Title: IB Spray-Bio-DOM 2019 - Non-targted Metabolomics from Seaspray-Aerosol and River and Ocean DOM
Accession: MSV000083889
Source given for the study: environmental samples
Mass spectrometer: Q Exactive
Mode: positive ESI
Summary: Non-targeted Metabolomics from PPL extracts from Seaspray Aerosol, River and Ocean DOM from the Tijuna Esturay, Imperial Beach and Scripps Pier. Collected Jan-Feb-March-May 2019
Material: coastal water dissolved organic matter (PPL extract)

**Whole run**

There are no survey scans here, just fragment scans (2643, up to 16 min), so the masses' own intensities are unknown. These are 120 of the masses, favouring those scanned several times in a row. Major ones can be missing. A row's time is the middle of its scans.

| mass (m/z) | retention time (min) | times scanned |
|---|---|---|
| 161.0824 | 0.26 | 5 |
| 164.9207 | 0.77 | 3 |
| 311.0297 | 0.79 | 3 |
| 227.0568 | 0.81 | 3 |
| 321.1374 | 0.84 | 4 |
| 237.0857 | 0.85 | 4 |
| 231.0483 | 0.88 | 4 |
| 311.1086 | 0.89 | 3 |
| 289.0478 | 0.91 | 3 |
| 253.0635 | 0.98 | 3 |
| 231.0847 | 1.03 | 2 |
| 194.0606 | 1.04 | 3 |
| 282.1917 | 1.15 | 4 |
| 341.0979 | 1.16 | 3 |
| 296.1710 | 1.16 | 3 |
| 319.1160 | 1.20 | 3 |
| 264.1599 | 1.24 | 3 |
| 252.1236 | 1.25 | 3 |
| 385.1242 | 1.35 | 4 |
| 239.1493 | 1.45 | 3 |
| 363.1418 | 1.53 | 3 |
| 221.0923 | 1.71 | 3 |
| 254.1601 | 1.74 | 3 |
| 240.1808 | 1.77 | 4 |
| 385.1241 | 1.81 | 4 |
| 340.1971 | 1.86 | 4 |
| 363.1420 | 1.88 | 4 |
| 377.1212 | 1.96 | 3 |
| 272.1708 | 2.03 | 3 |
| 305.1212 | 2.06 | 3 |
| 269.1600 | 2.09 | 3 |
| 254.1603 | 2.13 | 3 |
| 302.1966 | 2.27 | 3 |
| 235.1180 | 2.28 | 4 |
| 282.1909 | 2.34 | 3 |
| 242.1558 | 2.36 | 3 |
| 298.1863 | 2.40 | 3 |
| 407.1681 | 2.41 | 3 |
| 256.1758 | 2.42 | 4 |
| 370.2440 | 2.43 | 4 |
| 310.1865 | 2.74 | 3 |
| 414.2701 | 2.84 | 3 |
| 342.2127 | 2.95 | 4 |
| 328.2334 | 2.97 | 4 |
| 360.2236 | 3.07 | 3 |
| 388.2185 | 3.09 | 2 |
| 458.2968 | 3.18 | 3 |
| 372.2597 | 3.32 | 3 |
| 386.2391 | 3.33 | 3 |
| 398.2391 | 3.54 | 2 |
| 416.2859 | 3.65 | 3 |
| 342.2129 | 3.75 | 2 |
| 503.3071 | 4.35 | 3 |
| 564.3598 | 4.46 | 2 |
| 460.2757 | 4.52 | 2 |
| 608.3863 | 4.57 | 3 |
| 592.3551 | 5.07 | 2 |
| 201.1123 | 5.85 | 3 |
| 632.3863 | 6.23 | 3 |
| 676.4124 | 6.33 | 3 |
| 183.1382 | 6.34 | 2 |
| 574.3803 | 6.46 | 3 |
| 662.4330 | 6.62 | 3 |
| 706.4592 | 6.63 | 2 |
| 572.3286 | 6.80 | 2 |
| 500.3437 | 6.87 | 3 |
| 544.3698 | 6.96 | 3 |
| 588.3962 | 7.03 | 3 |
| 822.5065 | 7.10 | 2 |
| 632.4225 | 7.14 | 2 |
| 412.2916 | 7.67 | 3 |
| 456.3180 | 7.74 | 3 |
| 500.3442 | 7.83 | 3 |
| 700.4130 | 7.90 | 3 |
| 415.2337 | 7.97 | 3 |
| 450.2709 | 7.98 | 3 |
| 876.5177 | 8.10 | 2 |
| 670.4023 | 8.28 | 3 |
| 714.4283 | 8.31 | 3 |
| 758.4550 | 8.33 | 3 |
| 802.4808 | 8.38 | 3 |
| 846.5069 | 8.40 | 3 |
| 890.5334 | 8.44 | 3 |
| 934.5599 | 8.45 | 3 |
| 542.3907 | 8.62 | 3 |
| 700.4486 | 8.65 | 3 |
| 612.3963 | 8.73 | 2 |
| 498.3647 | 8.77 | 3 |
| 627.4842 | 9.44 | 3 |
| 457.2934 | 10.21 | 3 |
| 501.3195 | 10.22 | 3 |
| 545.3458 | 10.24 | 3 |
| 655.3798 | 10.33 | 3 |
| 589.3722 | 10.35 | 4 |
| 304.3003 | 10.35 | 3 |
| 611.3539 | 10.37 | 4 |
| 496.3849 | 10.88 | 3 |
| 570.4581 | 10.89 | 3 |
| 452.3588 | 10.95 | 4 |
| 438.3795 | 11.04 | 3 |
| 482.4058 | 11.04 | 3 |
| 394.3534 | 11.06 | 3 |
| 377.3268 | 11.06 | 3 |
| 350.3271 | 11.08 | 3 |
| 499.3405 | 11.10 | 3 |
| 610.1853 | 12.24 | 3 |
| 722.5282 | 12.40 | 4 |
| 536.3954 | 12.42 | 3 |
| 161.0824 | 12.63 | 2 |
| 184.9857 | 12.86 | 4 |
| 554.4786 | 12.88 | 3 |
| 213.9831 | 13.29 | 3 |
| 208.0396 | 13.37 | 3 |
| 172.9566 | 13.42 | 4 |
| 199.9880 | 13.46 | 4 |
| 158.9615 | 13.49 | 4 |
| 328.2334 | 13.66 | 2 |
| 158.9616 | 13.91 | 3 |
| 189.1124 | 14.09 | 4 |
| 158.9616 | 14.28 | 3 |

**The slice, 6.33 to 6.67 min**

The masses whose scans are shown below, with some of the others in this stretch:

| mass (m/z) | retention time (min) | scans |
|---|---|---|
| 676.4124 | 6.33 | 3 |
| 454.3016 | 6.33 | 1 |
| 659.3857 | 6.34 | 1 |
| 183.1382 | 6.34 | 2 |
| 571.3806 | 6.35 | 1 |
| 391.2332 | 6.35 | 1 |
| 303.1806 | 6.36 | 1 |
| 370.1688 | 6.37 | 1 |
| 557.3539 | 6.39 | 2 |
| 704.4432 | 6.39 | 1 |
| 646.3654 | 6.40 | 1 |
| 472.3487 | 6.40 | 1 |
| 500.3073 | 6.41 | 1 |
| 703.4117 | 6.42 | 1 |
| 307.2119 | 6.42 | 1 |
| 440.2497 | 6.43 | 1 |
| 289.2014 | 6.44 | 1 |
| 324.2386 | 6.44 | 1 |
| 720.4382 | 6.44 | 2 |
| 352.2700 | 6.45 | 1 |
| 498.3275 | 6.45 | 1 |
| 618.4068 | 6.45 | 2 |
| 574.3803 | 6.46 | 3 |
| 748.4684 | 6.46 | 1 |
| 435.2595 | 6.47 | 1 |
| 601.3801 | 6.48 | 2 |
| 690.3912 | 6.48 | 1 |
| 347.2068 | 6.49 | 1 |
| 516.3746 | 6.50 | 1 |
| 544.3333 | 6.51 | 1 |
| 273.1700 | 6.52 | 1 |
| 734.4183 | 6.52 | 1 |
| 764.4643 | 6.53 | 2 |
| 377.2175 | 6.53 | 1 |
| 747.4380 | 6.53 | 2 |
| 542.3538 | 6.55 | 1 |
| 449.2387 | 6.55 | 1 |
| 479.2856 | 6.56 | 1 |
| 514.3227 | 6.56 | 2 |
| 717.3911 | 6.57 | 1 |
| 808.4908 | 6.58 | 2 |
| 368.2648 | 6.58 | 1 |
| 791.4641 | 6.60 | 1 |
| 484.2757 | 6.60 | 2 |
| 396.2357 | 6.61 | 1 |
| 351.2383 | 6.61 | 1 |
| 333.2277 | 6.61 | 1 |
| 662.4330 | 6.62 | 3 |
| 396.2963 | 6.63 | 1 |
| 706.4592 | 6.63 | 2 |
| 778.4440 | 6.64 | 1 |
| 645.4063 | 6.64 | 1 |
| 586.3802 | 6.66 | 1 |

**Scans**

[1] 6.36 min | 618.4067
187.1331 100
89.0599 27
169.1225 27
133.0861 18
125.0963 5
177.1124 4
Ion C28H60NO13+, likely [M+NH4]+ of C28H56O13; structure open. Class: Fatty Acyls.
Ranked candidates for C28H56O13 [M+NH4]+: O=C(CCCCCCCO)OCCOCCOCCOCCOCCOCCOCCOCCOCCOCCO (in silico) 16%; CCCCCC(O)CC(=O)OCCOCCOCCOCCOCCOCCOCCOCCOCCOCCO (in silico) 4%; none of these 80%
Peaks: 187.1331 C10H19O3+; 169.1225 C10H17O2+; 125.0963 C8H13O+; 89.0599 C4H9O2+

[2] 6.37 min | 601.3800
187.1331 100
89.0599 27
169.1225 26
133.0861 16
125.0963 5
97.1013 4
Comes out with scan 1, and together they fit one molecule, C28H56O13, as [M+NH4]+ there and [M+H]+ here. The ion is then C28H57O13+.
Peaks: 187.1331 C10H19O3+; 169.1225 C10H17O2+; 125.0963 C8H13O+; 97.1013 C7H13+; 89.0599 C4H9O2+

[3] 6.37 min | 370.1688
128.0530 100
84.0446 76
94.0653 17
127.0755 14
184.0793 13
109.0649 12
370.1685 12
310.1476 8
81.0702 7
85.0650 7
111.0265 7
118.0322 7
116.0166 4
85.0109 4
Ion C18H28NO5S+, likely [M+H]+ of C18H27NO5S; structure open.
Peaks: 370.1685 C18H28NO5S+ (precursor); 310.1476 C16H24NO3S+ (C2H4O2 lost); 184.0793 C9H14NOS+; 128.0530 C6H10NS+; 127.0755 C7H11O2+; 118.0322 C4H8NOS+; 116.0166 C4H6NOS+; 111.0265 C6H7S+; 109.0649 C7H9O+; 94.0653 C6H8N+; 85.0650 C5H9O+; 85.0109 C4H5S+; 84.0446 C4H6NO+; 81.0702 C6H9+

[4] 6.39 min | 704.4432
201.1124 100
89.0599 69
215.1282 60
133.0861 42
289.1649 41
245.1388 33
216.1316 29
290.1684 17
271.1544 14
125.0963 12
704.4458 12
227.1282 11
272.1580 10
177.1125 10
Ion formula probably C32H66NO15+. The call may need more than this one scan.
Peaks: 704.4458 C32H66NO15+ (precursor); 289.1649 C14H25O6+; 271.1544 C14H23O5+; 245.1388 C12H21O5+; 227.1282 C12H19O4+; 215.1282 C11H19O4+; 201.1124 C10H17O4+; 125.0963 C8H13O+; 89.0599 C4H9O2+

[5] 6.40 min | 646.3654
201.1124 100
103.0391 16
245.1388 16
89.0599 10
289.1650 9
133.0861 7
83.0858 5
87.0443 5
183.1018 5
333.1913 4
Ion C28H56NO15+, likely [M+NH4]+ of C28H52O15; structure open. Class: Carboxylic acids and derivatives.
Ranked candidates for C28H52O15 [M+NH4]+: O=C(O)CCCCCCC(=O)OCCOCCOCCOCCOCCOCCOCCOCCOCCOCC(=O)O (in silico) 17%; none of these 83%
Peaks: 333.1913 C16H29O7+; 289.1650 C14H25O6+; 245.1388 C12H21O5+; 201.1124 C10H17O4+; 183.1018 C10H15O3+; 103.0391 C4H7O3+; 89.0599 C4H9O2+; 87.0443 C4H7O2+; 83.0858 C6H11+

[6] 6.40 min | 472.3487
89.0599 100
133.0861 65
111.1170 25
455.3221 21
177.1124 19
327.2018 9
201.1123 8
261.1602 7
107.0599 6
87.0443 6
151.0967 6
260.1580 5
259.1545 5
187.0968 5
Ion C22H50NO9+, likely [M+NH4]+ of C22H46O9; structure open.
Ranked candidates for C22H46O9 [M+NH4]+: CCCCCCC(O)COCCOCCOCCOCCOCCOCCOCCO 8%; OCCCCCCCCOCCOCCOCCOCCOCCOCCOCCO (in silico) 3%; none of these 89%
Peaks: 455.3221 C22H47O9+ (NH3 lost); 327.2018 C14H31O8+; 259.1545 C13H23O5+; 201.1123 C10H17O4+; 187.0968 C9H15O4+; 151.0967 C6H15O4+; 111.1170 C8H15+; 89.0599 C4H9O2+; 87.0443 C4H7O2+

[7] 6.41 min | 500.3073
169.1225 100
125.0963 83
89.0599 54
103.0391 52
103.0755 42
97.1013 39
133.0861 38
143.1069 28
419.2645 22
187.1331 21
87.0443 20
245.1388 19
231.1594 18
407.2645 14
Ion C22H46NO11+, likely [M+NH4]+ of C22H42O11; structure open.
Peaks: 419.2645 C21H39O8+; 407.2645 C20H39O8+ (C2H7NO3 lost); 245.1388 C12H21O5+; 231.1594 C12H23O4+; 187.1331 C10H19O3+; 169.1225 C10H17O2+; 143.1069 C8H15O2+; 125.0963 C8H13O+; 103.0755 C5H11O2+; 103.0391 C4H7O3+; 97.1013 C7H13+; 89.0599 C4H9O2+; 87.0443 C4H7O2+

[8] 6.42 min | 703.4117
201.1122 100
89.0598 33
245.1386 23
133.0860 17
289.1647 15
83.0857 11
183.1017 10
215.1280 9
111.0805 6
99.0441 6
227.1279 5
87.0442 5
Ion formula C32H63O16+; adduct and structure open.
Peaks: 289.1647 C14H25O6+; 245.1386 C12H21O5+; 227.1279 C12H19O4+; 215.1280 C11H19O4+; 201.1122 C10H17O4+; 183.1017 C10H15O3+; 111.0805 C7H11O+; 99.0441 C5H7O2+; 89.0598 C4H9O2+; 87.0442 C4H7O2+; 83.0857 C6H11+

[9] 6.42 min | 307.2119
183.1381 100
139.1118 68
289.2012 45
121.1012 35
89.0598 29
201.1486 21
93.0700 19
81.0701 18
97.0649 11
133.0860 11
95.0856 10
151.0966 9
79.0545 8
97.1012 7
Ion C15H31O6+, likely [M+H]+ of C15H30O6; structure open. Class: Fatty Acyls.
Peaks: 289.2012 C15H29O5+ (H2O lost); 201.1486 C11H21O3+; 151.0966 C6H15O4+; 139.1118 C9H15O+; 121.1012 C9H13+; 97.1012 C7H13+; 97.0649 C6H9O+; 95.0856 C7H11+; 93.0700 C7H9+; 89.0598 C4H9O2+; 81.0701 C6H9+; 79.0545 C6H7+

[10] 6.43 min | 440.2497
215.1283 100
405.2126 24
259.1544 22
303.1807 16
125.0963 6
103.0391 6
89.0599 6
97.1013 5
Ion C19H38NO10+, likely [M+NH4]+ of C19H34O10; structure open.
Peaks: 405.2126 C19H33O9+ (H2O + NH3 lost); 303.1807 C15H27O6+; 259.1544 C13H23O5+; 215.1283 C11H19O4+; 125.0963 C8H13O+; 103.0391 C4H7O3+; 97.1013 C7H13+; 89.0599 C4H9O2+

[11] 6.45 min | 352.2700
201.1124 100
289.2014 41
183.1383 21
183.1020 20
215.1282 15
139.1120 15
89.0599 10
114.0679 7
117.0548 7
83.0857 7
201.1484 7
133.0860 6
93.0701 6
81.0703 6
Ion formula C17H38NO6+; adduct and structure open. A better scan would help confirm this. Some main peaks are unassigned, so the spectrum may be mixed.

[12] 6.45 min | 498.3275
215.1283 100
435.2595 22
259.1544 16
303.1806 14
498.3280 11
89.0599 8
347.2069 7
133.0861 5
Ion C23H48NO10+, likely [M+NH4]+ of C23H44O10; structure open.
Peaks: 498.3280 C23H48NO10+ (precursor); 435.2595 C21H39O9+; 259.1544 C13H23O5+; 215.1283 C11H19O4+; 89.0599 C4H9O2+

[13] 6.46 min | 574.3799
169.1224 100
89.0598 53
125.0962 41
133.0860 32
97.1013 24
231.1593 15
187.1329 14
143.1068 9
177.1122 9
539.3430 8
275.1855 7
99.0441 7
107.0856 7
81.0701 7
Ion C26H56NO12+, likely [M+NH4]+ of C26H52O12; structure open.
Peaks: 539.3430 C26H51O11+ (H2O + NH3 lost); 275.1855 C14H27O5+; 231.1593 C12H23O4+; 187.1329 C10H19O3+; 169.1224 C10H17O2+; 143.1068 C8H15O2+; 125.0962 C8H13O+; 107.0856 C8H11+; 99.0441 C5H7O2+; 97.1013 C7H13+; 89.0598 C4H9O2+; 81.0701 C6H9+

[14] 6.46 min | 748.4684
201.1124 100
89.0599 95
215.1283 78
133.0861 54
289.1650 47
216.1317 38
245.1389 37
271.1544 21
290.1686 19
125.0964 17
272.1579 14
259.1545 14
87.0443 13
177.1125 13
Ion formula probably C34H70NO16+. The call may need more than this one scan.
Peaks: 289.1650 C14H25O6+; 271.1544 C14H23O5+; 259.1545 C13H23O5+; 245.1389 C12H21O5+; 215.1283 C11H19O4+; 201.1124 C10H17O4+; 125.0964 C8H13O+; 89.0599 C4H9O2+; 87.0443 C4H7O2+

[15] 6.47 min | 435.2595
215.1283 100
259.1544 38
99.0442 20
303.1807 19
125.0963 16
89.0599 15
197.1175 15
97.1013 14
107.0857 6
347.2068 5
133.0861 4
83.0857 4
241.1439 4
Ion C21H39O9+, likely [M+H]+ of C21H38O9; structure open.
Ranked candidates for C21H38O9 [M+H]+: O=C1CCCCCCCC(=O)OCCOCCOCCOCCOCCOCCO1 (in silico) 17%; none of these 83%
Peaks: 347.2068 C17H31O7+ (C4H8O2 lost); 303.1807 C15H27O6+; 259.1544 C13H23O5+; 241.1439 C13H21O4+; 215.1283 C11H19O4+; 197.1175 C11H17O3+; 125.0963 C8H13O+; 107.0857 C8H11+; 99.0442 C5H7O2+; 97.1013 C7H13+; 89.0599 C4H9O2+; 83.0857 C6H11+

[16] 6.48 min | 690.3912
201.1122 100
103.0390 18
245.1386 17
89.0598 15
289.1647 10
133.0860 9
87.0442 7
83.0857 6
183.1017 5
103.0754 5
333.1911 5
Ion C30H60NO16+, likely [M+NH4]+ of C30H56O16; structure open.
Ranked candidates for C30H56O16 [M+NH4]+: O=C(O)CCCCCCC(=O)OCCOCCOCCOCCOCCOCCOCCOCCOCCOCCOCC(=O)O (in silico) 16%; none of these 84%
Peaks: 333.1911 C16H29O7+; 289.1647 C14H25O6+; 245.1386 C12H21O5+; 201.1122 C10H17O4+; 183.1017 C10H15O3+; 103.0754 C5H11O2+; 103.0390 C4H7O3+; 89.0598 C4H9O2+; 87.0442 C4H7O2+; 83.0857 C6H11+

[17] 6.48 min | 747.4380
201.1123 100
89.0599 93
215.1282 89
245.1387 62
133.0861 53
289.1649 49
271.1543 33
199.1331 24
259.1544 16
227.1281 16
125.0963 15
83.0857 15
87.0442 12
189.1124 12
Ion formula probably C34H67O17+.
Ranked candidates for C34H66O17 [M+H]+: O=C(O)CCCCCCC(=O)OCCOCCOCCOCCOCCOCCOCCOCCOCCOCCOCCOCCOCCO (in silico) 13%; none of these 87%
Peaks: 289.1649 C14H25O6+; 271.1543 C14H23O5+; 259.1544 C13H23O5+; 245.1387 C12H21O5+; 227.1281 C12H19O4+; 215.1282 C11H19O4+; 201.1123 C10H17O4+; 199.1331 C11H19O3+; 189.1124 C9H17O4+; 125.0963 C8H13O+; 89.0599 C4H9O2+; 87.0442 C4H7O2+; 83.0857 C6H11+

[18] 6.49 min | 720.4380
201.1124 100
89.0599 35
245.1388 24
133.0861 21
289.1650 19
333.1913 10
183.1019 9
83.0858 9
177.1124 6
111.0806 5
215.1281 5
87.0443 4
Ion C32H66NO16+, likely [M+NH4]+ of C32H62O16; structure open.
Ranked candidates for C32H62O16 [M+NH4]+: O=C(CCCCCCC(=O)OCCOCCOCCOCCOCCOCCO)OCCOCCOCCOCCOCCOCCO (in silico) 8%; O=C(O)CCCCCCC(=O)OCCOCCOCCOCCOCCOCCOCCOCCOCCOCCOCCOCCO (in silico) 8%; none of these 84%
Peaks: 333.1913 C16H29O7+; 289.1650 C14H25O6+; 245.1388 C12H21O5+; 215.1281 C11H19O4+; 201.1124 C10H17O4+; 183.1019 C10H15O3+; 111.0806 C7H11O+; 89.0599 C4H9O2+; 87.0443 C4H7O2+; 83.0858 C6H11+

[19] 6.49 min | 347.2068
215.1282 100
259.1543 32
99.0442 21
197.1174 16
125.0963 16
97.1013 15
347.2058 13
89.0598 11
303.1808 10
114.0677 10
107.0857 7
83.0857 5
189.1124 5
Tentatively 1,4,7,10,13-pentaoxacyclodocosane-14,22-dione, O=C1CCCCCCCC(=O)OCCOCCOCCOCCO1 or a related isomer (C17H30O7, [M+H]+).
Ranked candidates: 1,4,7,10,13-pentaoxacyclodocosane-14,22-dione, O=C1CCCCCCCC(=O)OCCOCCOCCOCCO1 as [M+H]+ 22%; bis[2-(2-hydroxyethoxy)ethyl] nonanedioate, O=C(CCCCCCCC(=O)OCCOCCO)OCCOCCO as [M+H-H2O]+ 6%; none of these 72%
Peaks: 347.2058 C17H31O7+ (precursor); 303.1808 C15H27O6+ (C2H4O lost); 259.1543 C13H23O5+ (C4H8O2 lost); 215.1282 C11H19O4+; 197.1174 C11H17O3+; 189.1124 C9H17O4+; 125.0963 C8H13O+; 107.0857 C8H11+; 99.0442 C5H7O2+; 97.1013 C7H13+; 89.0598 C4H9O2+; 83.0857 C6H11+

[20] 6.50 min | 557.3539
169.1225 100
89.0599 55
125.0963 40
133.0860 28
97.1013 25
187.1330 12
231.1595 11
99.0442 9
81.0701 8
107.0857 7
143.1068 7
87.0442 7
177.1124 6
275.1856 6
Comes out with scan 13, and together they fit one molecule, C26H52O12, as [M+NH4]+ there and [M+H]+ here. The ion is then C26H53O12+.
Peaks: 275.1856 C14H27O5+; 231.1595 C12H23O4+; 187.1330 C10H19O3+; 169.1225 C10H17O2+; 143.1068 C8H15O2+; 125.0963 C8H13O+; 107.0857 C8H11+; 99.0442 C5H7O2+; 97.1013 C7H13+; 89.0599 C4H9O2+; 87.0442 C4H7O2+; 81.0701 C6H9+

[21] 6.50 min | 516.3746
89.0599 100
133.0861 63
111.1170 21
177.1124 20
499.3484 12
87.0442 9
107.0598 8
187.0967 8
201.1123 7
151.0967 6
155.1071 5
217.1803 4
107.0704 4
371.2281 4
Ion C24H54NO10+, likely [M+NH4]+ of C24H50O10; structure open.
Ranked candidates for C24H50O10 [M+NH4]+: CCCCCCC(O)COCCOCCOCCOCCOCCOCCOCCOCCO 8%; OCCCCCCCCOCCOCCOCCOCCOCCOCCOCCOCCO (in silico) 4%; none of these 88%
Peaks: 499.3484 C24H51O10+ (NH3 lost); 371.2281 C16H35O9+; 217.1803 C12H25O3+; 201.1123 C10H17O4+; 187.0967 C9H15O4+; 155.1071 C9H15O2+; 151.0967 C6H15O4+; 111.1170 C8H15+; 107.0704 C4H11O3+; 89.0599 C4H9O2+; 87.0442 C4H7O2+

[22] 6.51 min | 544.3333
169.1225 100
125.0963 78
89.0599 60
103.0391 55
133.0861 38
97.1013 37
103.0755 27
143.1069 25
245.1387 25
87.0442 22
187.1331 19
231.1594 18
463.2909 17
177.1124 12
Ion C24H50NO12+, likely [M+NH4]+ of C24H46O12; structure open.
Peaks: 463.2909 C23H43O9+; 245.1387 C12H21O5+; 231.1594 C12H23O4+; 187.1331 C10H19O3+; 169.1225 C10H17O2+; 143.1069 C8H15O2+; 125.0963 C8H13O+; 103.0755 C5H11O2+; 103.0391 C4H7O3+; 97.1013 C7H13+; 89.0599 C4H9O2+; 87.0442 C4H7O2+

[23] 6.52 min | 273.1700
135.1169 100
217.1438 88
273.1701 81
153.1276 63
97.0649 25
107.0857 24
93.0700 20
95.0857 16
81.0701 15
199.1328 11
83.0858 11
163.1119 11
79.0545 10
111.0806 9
Ion C14H25O5+, likely [M+H]+ of C14H24O5; structure open.
Peaks: 273.1701 C14H25O5+ (precursor); 217.1438 C11H21O4+ (C3H4O lost); 199.1328 C11H19O3+ (C3H6O2 lost); 163.1119 C11H15O+; 153.1276 C10H17O+; 135.1169 C10H15+; 111.0806 C7H11O+; 107.0857 C8H11+; 97.0649 C6H9O+; 95.0857 C7H11+; 93.0700 C7H9+; 83.0858 C6H11+; 81.0701 C6H9+; 79.0545 C6H7+

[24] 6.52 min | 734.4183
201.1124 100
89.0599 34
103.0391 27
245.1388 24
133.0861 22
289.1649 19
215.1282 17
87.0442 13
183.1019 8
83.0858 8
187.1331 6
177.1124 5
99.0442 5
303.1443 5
Tentative formulas, best first: C32H64NO17+, score 0.68. If right, neutral C32H60O17, [M+NH4]+. If C32H64NO17+: assigned ions: 303.1443 C14H23O7+, 289.1649 C14H25O6+, 245.1388 C12H21O5+, 215.1282 C11H19O4+, 201.1124 C10H17O4+, 187.1331 C10H19O3+, 183.1019 C10H15O3+, 103.0391 C4H7O3+, 99.0442 C5H7O2+, 89.0599 C4H9O2+, 87.0442 C4H7O2+, 83.0858 C6H11+.

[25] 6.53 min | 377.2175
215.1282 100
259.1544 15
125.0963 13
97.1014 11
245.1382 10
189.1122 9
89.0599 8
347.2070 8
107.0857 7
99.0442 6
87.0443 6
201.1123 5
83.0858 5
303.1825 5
Ion formula probably C18H33O8+. This ion alone may not settle the call.
Peaks: 347.2070 C17H31O7+ (CH2O lost); 259.1544 C13H23O5+; 245.1382 C12H21O5+; 215.1282 C11H19O4+; 201.1123 C10H17O4+; 189.1122 C9H17O4+; 125.0963 C8H13O+; 107.0857 C8H11+; 99.0442 C5H7O2+; 97.1014 C7H13+; 89.0599 C4H9O2+; 87.0443 C4H7O2+; 83.0858 C6H11+

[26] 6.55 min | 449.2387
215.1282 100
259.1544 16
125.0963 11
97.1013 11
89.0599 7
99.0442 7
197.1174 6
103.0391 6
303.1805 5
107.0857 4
Ion formula probably C21H37O10+.
Peaks: 303.1805 C15H27O6+; 259.1544 C13H23O5+; 215.1282 C11H19O4+; 197.1174 C11H17O3+; 125.0963 C8H13O+; 107.0857 C8H11+; 103.0391 C4H7O3+; 99.0442 C5H7O2+; 97.1013 C7H13+; 89.0599 C4H9O2+

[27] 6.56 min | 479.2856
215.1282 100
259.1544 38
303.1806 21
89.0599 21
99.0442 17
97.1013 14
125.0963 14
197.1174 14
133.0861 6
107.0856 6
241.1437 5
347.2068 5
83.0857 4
Ion C23H43O10+, likely [M+H]+ of C23H42O10; structure open.
Ranked candidates for C23H42O10 [M+H]+: O=C1CCCCCCCC(=O)OCCOCCOCCOCCOCCOCCOCCO1 (in silico) 22%; none of these 78%
Peaks: 347.2068 C17H31O7+; 303.1806 C15H27O6+; 259.1544 C13H23O5+; 241.1437 C13H21O4+; 215.1282 C11H19O4+; 197.1174 C11H17O3+; 125.0963 C8H13O+; 107.0856 C8H11+; 99.0442 C5H7O2+; 97.1013 C7H13+; 89.0599 C4H9O2+; 83.0857 C6H11+

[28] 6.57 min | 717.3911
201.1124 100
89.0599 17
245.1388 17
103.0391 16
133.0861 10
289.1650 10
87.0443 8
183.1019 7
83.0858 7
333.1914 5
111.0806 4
Tentative formulas, best first: C32H61O17+, score 0.71. If right, neutral C32H60O17, [M+H]+. If C32H61O17+: fragment formulas: 333.1914 C16H29O7+, 289.1650 C14H25O6+, 245.1388 C12H21O5+, 201.1124 C10H17O4+, 183.1019 C10H15O3+, 111.0806 C7H11O+, 103.0391 C4H7O3+, 89.0599 C4H9O2+, 87.0443 C4H7O2+, 83.0858 C6H11+.

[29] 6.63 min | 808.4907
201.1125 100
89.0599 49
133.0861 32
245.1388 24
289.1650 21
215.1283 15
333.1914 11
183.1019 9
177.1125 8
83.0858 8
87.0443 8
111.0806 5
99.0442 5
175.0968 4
Ion C36H74NO18+, likely [M+NH4]+ of C36H70O18; structure open.
Ranked candidates for C36H70O18 [M+NH4]+: O=C(O)CCCCCCC(=O)OCCOCCOCCOCCOCCOCCOCCOCCOCCOCCOCCOCCOCCOCCO (in silico) 15%; O=C(CCCCCCC(=O)OCCOCCOCCOCCOCCOCCOCCO)OCCOCCOCCOCCOCCOCCOCCO (in silico) 5%; none of these 80%
Peaks: 333.1914 C16H29O7+; 289.1650 C14H25O6+; 245.1388 C12H21O5+; 215.1283 C11H19O4+; 201.1125 C10H17O4+; 183.1019 C10H15O3+; 175.0968 C8H15O4+; 111.0806 C7H11O+; 99.0442 C5H7O2+; 89.0599 C4H9O2+; 87.0443 C4H7O2+; 83.0858 C6H11+

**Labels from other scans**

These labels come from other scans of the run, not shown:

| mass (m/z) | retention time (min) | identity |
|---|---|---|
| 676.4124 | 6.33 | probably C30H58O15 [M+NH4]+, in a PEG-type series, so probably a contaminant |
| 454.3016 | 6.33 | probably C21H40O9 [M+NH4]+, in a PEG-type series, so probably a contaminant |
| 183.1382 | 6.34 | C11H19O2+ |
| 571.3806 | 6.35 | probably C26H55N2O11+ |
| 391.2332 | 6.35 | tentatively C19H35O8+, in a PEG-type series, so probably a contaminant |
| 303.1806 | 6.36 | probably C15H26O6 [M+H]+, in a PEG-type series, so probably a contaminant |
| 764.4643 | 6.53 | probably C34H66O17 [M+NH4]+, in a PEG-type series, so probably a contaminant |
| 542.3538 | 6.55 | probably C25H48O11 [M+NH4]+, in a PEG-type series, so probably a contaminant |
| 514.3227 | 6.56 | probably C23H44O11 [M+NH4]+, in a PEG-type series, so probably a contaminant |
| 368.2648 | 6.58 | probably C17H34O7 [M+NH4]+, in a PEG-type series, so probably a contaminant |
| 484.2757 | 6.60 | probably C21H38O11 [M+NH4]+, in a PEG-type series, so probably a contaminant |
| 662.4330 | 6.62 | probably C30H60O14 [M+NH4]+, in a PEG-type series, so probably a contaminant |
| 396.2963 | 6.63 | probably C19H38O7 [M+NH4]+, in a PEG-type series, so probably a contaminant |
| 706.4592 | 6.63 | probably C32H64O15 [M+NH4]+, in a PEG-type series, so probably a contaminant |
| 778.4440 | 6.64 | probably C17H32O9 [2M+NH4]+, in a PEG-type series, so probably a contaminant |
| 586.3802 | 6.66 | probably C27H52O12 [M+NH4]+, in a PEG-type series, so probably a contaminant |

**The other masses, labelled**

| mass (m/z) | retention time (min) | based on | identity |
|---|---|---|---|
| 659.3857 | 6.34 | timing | probably [M+H]+ of the molecule that gives 676.4124 (C30H58O15), in a PEG-type series, so probably a contaminant |
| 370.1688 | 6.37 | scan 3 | probably C18H27NO5S [M+H]+ |
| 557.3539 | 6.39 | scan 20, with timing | probably [M+H]+ of the molecule that gives 574.3803 (C26H52O12), in a PEG-type series, so probably a contaminant |
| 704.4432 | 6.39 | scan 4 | tentatively C32H66NO15+, in a PEG-type series, so probably a contaminant |
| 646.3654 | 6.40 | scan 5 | probably C28H52O15 [M+NH4]+, in a PEG-type series, so probably a contaminant |
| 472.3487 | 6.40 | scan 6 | probably C22H46O9 [M+NH4]+ |
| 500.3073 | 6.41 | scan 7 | probably C22H42O11 [M+NH4]+, in a PEG-type series, so probably a contaminant |
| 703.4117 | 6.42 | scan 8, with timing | probably [M+H]+ of the molecule that gives 720.4382 (C32H62O16), in a PEG-type series, so probably a contaminant |
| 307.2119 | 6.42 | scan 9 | probably C15H30O6 [M+H]+, in a PEG-type series, so probably a contaminant |
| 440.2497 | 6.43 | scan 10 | probably C19H34O10 [M+NH4]+, in a PEG-type series, so probably a contaminant |
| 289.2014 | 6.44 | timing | probably [M+H-H2O]+ of the molecule that gives 307.2119 (C15H30O6), in a PEG-type series, so probably a contaminant |
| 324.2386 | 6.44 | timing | probably [M+NH4]+ of the molecule that gives 307.2119 (C15H30O6), in a PEG-type series, so probably a contaminant |
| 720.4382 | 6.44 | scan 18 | probably C32H62O16 [M+NH4]+, in a PEG-type series, so probably a contaminant |
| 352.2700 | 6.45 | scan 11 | probably C17H38NO6+ (the spectrum may be mixed), in a PEG-type series, so probably a contaminant |
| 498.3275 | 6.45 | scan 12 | probably C23H44O10 [M+NH4]+, in a PEG-type series, so probably a contaminant |
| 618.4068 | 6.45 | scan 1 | probably C28H56O13 [M+NH4]+, in a PEG-type series, so probably a contaminant |
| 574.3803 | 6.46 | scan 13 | probably C26H52O12 [M+NH4]+, in a PEG-type series, so probably a contaminant |
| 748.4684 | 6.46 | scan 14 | tentatively C34H70NO16+, in a PEG-type series, so probably a contaminant |
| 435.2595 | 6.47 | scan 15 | probably C21H38O9 [M+H]+, in a PEG-type series, so probably a contaminant |
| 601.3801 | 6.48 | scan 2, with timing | probably [M+H]+ of the molecule that gives 618.4068 (C28H56O13), in a PEG-type series, so probably a contaminant |
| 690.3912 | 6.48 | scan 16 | probably C30H56O16 [M+NH4]+, in a PEG-type series, so probably a contaminant |
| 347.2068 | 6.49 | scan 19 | tentatively 1,4,7,10,13-pentaoxacyclodocosane-14,22-dione or an isomer, C17H30O7 [M+H]+, usually a lab contaminant |
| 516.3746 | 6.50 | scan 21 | probably C24H50O10 [M+NH4]+ |
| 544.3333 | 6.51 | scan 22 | probably C24H46O12 [M+NH4]+, in a PEG-type series, so probably a contaminant |
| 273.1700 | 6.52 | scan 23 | probably C14H24O5 [M+H]+ |
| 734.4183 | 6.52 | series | probably an ethoxylated polymer, in a series 44.026 Da apart in neutral mass |
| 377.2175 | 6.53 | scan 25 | tentatively C18H33O8+ |
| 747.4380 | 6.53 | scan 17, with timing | probably [M+H]+ of the molecule that gives 764.4643 (C34H66O17), in a PEG-type series, so probably a contaminant |
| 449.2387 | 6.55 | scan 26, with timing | probably [M+H-H2O]+ of the molecule that gives 484.2757 (C21H38O11), in a PEG-type series, so probably a contaminant |
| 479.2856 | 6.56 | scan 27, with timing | probably [M+H-H2O]+ of the molecule that gives 514.3227 (C23H44O11), in a PEG-type series, so probably a contaminant |
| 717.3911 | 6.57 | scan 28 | unknown |
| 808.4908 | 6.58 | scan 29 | probably C36H70O18 [M+NH4]+, in a PEG-type series, so probably a contaminant |
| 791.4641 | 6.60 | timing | probably [M+H]+ of the molecule that gives 808.4908 (C36H70O18), in a PEG-type series, so probably a contaminant |
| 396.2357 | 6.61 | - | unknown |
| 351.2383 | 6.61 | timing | probably [M+H]+ of the molecule that gives 368.2648 (C17H34O7), in a PEG-type series, so probably a contaminant |
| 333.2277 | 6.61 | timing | probably [M+H-H2O]+ of the molecule that gives 368.2648 (C17H34O7), in a PEG-type series, so probably a contaminant |
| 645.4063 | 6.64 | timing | probably [M+H]+ of the molecule that gives 662.4330 (C30H60O14), in a PEG-type series, so probably a contaminant |

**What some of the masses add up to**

- At 6.33 min, 2 masses probably come from one molecule, C30H58O15, in a PEG-type series, so probably a contaminant: 676.4124 [M+NH4]+ and 659.3857 [M+H]+.
- At 6.42 min, 3 masses probably come from one molecule, C15H30O6, in a PEG-type series, so probably a contaminant: 307.2119 [M+H]+, 324.2386 [M+NH4]+ and 289.2014 [M+H-H2O]+.
- At 6.44 min, 2 masses probably come from one molecule, C32H62O16, in a PEG-type series, so probably a contaminant: 720.4382 [M+NH4]+ and 703.4117 [M+H]+.
- At 6.45 min, 2 masses probably come from one molecule, C28H56O13, in a PEG-type series, so probably a contaminant: 618.4068 [M+NH4]+ and 601.3801 [M+H]+.
- At 6.46 min, 2 masses probably come from one molecule, C26H52O12, in a PEG-type series, so probably a contaminant: 574.3803 [M+NH4]+ and 557.3539 [M+H]+.
- At 6.53 min, 2 masses probably come from one molecule, C34H66O17, in a PEG-type series, so probably a contaminant: 764.4643 [M+NH4]+ and 747.4380 [M+H]+.
- At 6.56 min, 2 masses probably come from one molecule, C23H44O11, in a PEG-type series, so probably a contaminant: 514.3227 [M+NH4]+ and 479.2856 [M+H-H2O]+.
- At 6.58 min, 2 masses probably come from one molecule, C36H70O18, in a PEG-type series, so probably a contaminant: 808.4908 [M+NH4]+ and 791.4641 [M+H]+.
- At 6.58 min, 3 masses probably come from one molecule, C17H34O7, in a PEG-type series, so probably a contaminant: 368.2648 [M+NH4]+, 351.2383 [M+H]+ and 333.2277 [M+H-H2O]+.
- At 6.60 min, 2 masses probably come from one molecule, C21H38O11, in a PEG-type series, so probably a contaminant: 484.2757 [M+NH4]+ and 449.2387 [M+H-H2O]+.
- At 6.62 min, 2 masses probably come from one molecule, C30H60O14, in a PEG-type series, so probably a contaminant: 662.4330 [M+NH4]+ and 645.4063 [M+H]+.